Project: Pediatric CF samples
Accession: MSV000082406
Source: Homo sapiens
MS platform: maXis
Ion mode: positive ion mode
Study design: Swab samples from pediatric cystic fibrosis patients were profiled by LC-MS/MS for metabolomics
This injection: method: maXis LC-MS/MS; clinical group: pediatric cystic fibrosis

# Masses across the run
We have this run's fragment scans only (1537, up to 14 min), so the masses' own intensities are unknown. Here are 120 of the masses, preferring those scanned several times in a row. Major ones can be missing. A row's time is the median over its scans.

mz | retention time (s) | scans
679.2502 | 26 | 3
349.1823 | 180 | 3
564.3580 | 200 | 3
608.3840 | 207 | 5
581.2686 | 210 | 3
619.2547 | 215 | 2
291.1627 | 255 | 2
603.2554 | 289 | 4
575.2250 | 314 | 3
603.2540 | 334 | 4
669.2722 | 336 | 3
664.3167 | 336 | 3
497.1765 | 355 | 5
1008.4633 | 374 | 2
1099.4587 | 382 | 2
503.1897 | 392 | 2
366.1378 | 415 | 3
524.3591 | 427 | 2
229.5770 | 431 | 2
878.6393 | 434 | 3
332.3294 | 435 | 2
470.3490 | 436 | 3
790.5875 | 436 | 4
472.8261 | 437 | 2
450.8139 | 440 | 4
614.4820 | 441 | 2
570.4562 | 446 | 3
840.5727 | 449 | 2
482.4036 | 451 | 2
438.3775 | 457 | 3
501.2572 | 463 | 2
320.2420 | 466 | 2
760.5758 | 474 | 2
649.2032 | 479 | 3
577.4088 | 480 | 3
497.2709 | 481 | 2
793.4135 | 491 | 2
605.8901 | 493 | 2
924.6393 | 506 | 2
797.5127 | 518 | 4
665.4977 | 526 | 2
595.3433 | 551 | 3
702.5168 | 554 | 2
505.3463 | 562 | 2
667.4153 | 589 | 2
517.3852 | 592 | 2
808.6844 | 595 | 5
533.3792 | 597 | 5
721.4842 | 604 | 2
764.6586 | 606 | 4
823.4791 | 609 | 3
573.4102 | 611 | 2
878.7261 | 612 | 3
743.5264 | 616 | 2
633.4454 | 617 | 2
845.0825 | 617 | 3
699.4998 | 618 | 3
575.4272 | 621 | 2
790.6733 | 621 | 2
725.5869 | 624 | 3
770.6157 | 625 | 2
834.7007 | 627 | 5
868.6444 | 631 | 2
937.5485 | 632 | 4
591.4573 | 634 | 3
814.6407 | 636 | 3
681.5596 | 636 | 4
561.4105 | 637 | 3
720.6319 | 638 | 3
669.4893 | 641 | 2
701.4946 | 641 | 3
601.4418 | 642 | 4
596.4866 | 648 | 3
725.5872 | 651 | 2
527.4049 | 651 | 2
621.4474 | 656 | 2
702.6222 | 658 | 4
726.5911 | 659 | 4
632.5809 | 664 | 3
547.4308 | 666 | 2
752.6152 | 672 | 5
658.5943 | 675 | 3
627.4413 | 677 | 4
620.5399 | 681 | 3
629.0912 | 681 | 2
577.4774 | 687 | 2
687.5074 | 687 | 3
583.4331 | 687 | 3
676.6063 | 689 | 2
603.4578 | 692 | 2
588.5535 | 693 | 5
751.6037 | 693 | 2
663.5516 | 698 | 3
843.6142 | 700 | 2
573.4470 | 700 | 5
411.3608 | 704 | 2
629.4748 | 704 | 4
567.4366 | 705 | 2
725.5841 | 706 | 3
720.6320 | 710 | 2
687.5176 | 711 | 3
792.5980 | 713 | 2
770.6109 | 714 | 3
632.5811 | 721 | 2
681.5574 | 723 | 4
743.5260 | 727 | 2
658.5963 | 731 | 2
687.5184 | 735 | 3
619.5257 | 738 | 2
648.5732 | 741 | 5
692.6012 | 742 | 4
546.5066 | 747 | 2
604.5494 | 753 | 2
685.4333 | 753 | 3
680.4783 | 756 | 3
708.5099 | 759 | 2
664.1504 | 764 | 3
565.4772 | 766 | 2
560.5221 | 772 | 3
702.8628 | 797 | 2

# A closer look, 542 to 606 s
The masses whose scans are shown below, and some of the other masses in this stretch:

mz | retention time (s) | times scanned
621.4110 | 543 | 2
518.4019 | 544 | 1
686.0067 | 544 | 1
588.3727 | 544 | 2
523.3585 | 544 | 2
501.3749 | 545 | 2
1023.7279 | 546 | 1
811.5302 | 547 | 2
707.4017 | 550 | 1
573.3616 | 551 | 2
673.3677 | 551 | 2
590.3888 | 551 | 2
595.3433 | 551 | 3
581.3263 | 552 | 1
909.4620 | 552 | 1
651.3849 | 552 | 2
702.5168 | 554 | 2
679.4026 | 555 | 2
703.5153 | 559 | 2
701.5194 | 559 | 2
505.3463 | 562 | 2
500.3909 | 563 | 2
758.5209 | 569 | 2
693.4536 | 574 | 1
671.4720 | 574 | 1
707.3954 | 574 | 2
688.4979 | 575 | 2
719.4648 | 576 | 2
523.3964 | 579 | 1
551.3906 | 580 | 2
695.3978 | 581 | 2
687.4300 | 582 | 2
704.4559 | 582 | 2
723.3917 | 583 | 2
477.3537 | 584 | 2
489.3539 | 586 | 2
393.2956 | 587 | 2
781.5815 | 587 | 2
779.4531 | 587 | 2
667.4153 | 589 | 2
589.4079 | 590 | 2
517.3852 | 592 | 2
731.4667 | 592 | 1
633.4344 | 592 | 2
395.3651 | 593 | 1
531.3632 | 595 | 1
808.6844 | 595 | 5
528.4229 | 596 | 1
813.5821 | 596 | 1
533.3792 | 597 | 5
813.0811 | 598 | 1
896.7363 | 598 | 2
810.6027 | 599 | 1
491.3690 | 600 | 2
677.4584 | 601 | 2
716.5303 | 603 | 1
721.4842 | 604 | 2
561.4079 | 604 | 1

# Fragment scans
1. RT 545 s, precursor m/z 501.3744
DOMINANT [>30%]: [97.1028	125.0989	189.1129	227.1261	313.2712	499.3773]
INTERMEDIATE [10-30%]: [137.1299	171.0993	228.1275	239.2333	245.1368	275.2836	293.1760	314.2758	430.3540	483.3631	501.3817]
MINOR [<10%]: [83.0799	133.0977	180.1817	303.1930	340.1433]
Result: Tentative composition C28H53O7+. This ion alone may not settle the call.

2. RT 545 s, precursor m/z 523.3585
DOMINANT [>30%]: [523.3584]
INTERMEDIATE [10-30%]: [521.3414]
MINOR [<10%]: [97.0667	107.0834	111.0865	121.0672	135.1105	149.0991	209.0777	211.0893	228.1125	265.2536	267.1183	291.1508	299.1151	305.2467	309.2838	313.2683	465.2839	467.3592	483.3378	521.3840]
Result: Tentative composition C30H51O7+. A better scan would help confirm this.

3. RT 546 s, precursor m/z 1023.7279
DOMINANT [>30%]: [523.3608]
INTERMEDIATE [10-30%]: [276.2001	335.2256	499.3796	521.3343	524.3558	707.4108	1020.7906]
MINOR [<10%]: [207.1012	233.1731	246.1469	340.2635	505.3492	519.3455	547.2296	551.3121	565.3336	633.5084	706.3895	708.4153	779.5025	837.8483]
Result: Tentative composition C56H104NaO14+. A better scan would help confirm this. Much of the strong signal is not assigned to this ion.

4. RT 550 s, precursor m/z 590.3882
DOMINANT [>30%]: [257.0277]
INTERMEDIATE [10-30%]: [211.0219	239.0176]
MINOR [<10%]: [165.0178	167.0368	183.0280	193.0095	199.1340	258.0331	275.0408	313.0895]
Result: Tentative composition C30H56NO10+.
Fragment ions: 183.0280 C8H7O5+; 239.0176 C10H7O7+; 257.0277 C10H9O8+; 313.0895 C14H17O8+

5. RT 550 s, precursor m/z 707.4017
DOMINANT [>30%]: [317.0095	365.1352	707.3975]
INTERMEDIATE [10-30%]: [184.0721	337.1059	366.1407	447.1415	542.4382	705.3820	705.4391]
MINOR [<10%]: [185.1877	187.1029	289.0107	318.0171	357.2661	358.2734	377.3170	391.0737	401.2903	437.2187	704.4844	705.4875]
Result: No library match. Formula: undetermined.

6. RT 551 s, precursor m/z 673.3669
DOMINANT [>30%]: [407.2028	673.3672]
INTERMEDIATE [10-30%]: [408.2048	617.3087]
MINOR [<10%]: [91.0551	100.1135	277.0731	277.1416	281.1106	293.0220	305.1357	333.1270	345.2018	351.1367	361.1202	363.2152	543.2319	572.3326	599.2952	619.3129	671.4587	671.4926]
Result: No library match. Formula: undetermined.

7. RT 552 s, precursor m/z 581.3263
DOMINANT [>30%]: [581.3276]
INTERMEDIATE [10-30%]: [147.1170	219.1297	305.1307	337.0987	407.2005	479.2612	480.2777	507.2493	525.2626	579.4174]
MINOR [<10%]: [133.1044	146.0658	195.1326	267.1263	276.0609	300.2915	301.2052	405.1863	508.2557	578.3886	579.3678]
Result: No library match. Formula: undetermined. Neutral losses: C4H8 to 525.2626. Small ions: 147.1170 C11H15+.

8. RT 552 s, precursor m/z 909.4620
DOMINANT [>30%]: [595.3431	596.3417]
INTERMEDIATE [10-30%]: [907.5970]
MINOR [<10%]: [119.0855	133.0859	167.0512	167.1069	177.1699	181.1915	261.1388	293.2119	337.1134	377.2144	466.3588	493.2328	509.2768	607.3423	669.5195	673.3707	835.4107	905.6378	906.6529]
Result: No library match. Formula: undetermined. Small ions: 167.1069 C10H15O2+, 133.0859 C6H13O3+, 119.0855 C9H11+.

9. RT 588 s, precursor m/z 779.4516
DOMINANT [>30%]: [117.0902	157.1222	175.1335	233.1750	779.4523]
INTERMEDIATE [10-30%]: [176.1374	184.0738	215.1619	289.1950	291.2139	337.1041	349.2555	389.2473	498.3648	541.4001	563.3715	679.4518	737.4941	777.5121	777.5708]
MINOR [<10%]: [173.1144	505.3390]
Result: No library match. Formula: undetermined. Small ions: 157.1222 C9H17O2+.

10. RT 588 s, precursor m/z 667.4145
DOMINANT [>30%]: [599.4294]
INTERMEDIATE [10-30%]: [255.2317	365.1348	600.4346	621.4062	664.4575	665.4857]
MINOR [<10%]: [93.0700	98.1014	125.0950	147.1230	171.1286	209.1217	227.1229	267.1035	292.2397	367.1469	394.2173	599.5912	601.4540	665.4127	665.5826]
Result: Tentative composition C38H60NaO8+. A better scan would help confirm this.
Fragment ions: 93.0700 C7H9+; 125.0950 C8H13O+; 255.2317 C16H31O2+; 365.1348 C20H22NaO5+

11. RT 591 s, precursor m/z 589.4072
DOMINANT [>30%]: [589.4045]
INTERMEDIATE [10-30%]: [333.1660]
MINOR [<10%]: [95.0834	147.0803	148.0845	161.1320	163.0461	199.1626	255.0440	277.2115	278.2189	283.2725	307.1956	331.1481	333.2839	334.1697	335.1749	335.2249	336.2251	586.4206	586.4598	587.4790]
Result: Tentative composition C35H57O7+. A better scan would help confirm this.

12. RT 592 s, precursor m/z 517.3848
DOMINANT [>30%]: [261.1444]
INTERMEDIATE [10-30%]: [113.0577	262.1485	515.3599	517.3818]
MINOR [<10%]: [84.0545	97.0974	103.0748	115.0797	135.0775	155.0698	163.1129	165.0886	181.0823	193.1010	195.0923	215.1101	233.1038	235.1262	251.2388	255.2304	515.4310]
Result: Likely formula C30H54O5 ([M+Na]+, ion C30H54NaO5+). A better scan would help confirm this.
Fragment ions: 103.0748 C5H11O2+; 113.0577 C4H10NaO2+; 135.0775 C7H12NaO+; 155.0698 C8H11O3+; 165.0886 C8H14NaO2+; 181.0823 C8H14NaO3+; 193.1010 C15H13+; 255.2304 C16H31O2+; 261.1444 C14H22NaO3+; 517.3818 C30H54NaO5+ precursor

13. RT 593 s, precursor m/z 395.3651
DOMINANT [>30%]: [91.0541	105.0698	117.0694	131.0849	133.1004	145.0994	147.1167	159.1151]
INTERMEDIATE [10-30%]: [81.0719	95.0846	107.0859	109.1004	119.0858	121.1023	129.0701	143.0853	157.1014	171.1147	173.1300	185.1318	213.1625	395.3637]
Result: Likely formula C29H50O2 ([M+H-2H2O]+, ion C29H47+). Likely class: Steroids and steroid derivatives.
Fragment ions: 91.0541 C7H7+; 95.0846 C7H11+; 105.0698 C8H9+; 107.0859 C8H11+; 109.1004 C8H13+; 117.0694 C9H9+; 119.0858 C9H11+; 129.0701 C10H9+; 131.0849 C10H11+; 133.1004 C10H13+; 143.0853 C11H11+; 147.1167 C11H15+; 157.1014 C12H13+; 185.1318 C14H17+; 213.1625 C16H21+; 395.3637 C29H47+ precursor

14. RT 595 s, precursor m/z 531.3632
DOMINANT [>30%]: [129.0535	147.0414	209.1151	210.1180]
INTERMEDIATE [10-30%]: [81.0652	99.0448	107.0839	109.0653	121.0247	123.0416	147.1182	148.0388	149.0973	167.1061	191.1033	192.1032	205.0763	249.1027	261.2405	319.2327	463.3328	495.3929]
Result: Tentative composition C30H52NaO6+. A better scan would help confirm this.

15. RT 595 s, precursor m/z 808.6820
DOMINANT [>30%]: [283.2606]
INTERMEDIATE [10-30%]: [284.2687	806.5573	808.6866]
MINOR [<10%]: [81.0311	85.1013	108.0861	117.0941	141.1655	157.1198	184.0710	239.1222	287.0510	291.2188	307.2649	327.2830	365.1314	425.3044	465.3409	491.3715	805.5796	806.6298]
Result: Tentative composition C45H94NO10+. A better scan would help confirm this.

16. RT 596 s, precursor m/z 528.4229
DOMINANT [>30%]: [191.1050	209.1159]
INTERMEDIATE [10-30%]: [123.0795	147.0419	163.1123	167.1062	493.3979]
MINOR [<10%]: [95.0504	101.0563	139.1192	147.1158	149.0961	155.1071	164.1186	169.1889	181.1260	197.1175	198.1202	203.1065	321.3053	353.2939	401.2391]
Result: Likely formula C30H54O6 ([M+NH4]+, ion C30H58NO6+). A better scan would help confirm this.
Fragment ions: 123.0795 C8H11O+; 147.1158 C11H15+; 149.0961 C10H13O+; 155.1071 C9H15O2+; 167.1062 C10H15O2+; 197.1175 C11H17O3+; 203.1065 C13H15O2+; 209.1159 C12H17O3+

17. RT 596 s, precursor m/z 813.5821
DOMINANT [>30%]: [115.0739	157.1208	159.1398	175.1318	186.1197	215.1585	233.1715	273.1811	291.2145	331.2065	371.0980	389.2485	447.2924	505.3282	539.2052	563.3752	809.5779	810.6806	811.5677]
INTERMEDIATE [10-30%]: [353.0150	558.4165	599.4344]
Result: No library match. Formula: undetermined.

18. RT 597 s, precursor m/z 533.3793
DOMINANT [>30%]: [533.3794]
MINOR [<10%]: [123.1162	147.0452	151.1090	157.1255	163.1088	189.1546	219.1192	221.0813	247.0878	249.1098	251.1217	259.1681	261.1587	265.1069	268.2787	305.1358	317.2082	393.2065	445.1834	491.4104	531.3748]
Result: Comes out with scan 16, and the two masses fit one molecule, C30H54O6, as [M+NH4]+ there and [M+Na]+ here. So this ion is probably C30H54NaO6+.

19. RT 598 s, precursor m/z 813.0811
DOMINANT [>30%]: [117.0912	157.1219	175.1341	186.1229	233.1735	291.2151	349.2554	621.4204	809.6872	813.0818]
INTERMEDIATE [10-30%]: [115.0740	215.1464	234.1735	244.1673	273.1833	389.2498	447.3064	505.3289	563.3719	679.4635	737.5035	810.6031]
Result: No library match. Formula: undetermined. Small ions: 157.1219 C9H17O2+, 117.0912 C6H13O2+.

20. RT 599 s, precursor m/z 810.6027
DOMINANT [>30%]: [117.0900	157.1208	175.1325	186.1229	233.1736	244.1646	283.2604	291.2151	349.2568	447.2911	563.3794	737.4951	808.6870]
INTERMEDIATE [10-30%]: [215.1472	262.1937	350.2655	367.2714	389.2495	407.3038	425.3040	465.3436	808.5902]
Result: Tentative composition C46H85NO8P+. A better scan would help confirm this.

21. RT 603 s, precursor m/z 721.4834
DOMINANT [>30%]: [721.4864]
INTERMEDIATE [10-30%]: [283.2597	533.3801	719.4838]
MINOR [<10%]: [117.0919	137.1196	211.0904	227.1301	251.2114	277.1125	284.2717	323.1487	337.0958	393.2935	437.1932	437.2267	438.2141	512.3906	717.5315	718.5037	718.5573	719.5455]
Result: Tentative composition C39H70NaO10+. This ion alone may not settle the call.

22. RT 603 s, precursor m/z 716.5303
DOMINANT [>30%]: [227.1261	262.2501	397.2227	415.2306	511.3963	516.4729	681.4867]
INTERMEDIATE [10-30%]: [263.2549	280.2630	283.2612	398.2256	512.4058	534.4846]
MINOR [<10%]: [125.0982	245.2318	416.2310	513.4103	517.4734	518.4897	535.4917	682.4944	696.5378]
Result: Tentative composition C39H74NO10+.
Fragment ions: 227.1261 C12H19O4+; 280.2630 C18H34NO+; 283.2612 C18H35O2+; 415.2306 C21H35O8+; 511.3963 C30H55O6+; 518.4897 C34H64NO2+; 534.4846 C34H64NO3+

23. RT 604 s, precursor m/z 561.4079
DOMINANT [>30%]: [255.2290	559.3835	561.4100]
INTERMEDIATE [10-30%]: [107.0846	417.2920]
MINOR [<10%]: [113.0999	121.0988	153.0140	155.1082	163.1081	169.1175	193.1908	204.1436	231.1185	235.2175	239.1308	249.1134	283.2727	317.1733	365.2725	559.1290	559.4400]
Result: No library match. Formula: undetermined. Small ions: 107.0846 C8H11+.

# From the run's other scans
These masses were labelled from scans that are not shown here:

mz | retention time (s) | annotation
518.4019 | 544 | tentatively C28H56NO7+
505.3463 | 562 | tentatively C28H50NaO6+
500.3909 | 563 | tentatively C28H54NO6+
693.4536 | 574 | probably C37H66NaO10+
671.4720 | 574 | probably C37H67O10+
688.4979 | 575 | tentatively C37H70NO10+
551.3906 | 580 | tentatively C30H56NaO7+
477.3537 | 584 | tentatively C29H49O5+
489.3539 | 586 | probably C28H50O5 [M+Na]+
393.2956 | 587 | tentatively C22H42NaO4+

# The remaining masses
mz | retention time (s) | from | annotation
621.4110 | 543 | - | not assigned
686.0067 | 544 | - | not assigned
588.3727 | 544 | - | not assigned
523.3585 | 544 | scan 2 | tentatively C30H51O7+
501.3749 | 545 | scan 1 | tentatively C28H53O7+
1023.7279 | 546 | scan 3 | tentatively C56H104NaO14+ (the spectrum may be mixed)
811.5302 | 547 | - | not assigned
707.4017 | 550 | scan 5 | not assigned
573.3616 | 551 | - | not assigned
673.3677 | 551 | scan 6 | not assigned
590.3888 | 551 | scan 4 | tentatively C30H56NO10+
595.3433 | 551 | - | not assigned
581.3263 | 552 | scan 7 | not assigned
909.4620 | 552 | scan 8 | not assigned
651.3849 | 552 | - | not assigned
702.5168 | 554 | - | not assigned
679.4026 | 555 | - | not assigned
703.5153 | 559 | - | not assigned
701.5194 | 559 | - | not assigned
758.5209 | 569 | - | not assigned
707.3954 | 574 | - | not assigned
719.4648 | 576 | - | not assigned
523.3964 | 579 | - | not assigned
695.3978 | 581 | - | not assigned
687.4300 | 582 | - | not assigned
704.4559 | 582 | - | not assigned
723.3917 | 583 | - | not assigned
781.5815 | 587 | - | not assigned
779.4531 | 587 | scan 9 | not assigned
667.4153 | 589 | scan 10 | tentatively C38H60NaO8+
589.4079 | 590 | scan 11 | tentatively C35H57O7+
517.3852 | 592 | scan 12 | probably C30H54O5 [M+Na]+
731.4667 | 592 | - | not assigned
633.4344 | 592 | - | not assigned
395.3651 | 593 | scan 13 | probably C29H50O2 [M+H-2H2O]+
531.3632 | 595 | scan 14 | tentatively C30H52NaO6+
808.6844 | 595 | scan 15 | tentatively C45H94NO10+
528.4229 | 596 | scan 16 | probably C30H54O6 [M+NH4]+
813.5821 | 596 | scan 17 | not assigned
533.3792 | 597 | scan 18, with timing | probably [M+Na]+ of the molecule that gives 528.4229 (C30H54O6)
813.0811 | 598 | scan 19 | not assigned
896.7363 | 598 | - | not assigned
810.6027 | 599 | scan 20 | tentatively C46H85NO8P+
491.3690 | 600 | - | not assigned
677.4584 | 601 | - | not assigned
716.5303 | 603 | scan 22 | tentatively C39H74NO10+
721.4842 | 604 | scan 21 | tentatively C39H70NaO10+
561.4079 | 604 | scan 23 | not assigned

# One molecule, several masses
- At 596 s, 2 masses probably come from one molecule, C30H54O6: 528.4229 [M+NH4]+ and 533.3792 [M+Na]+.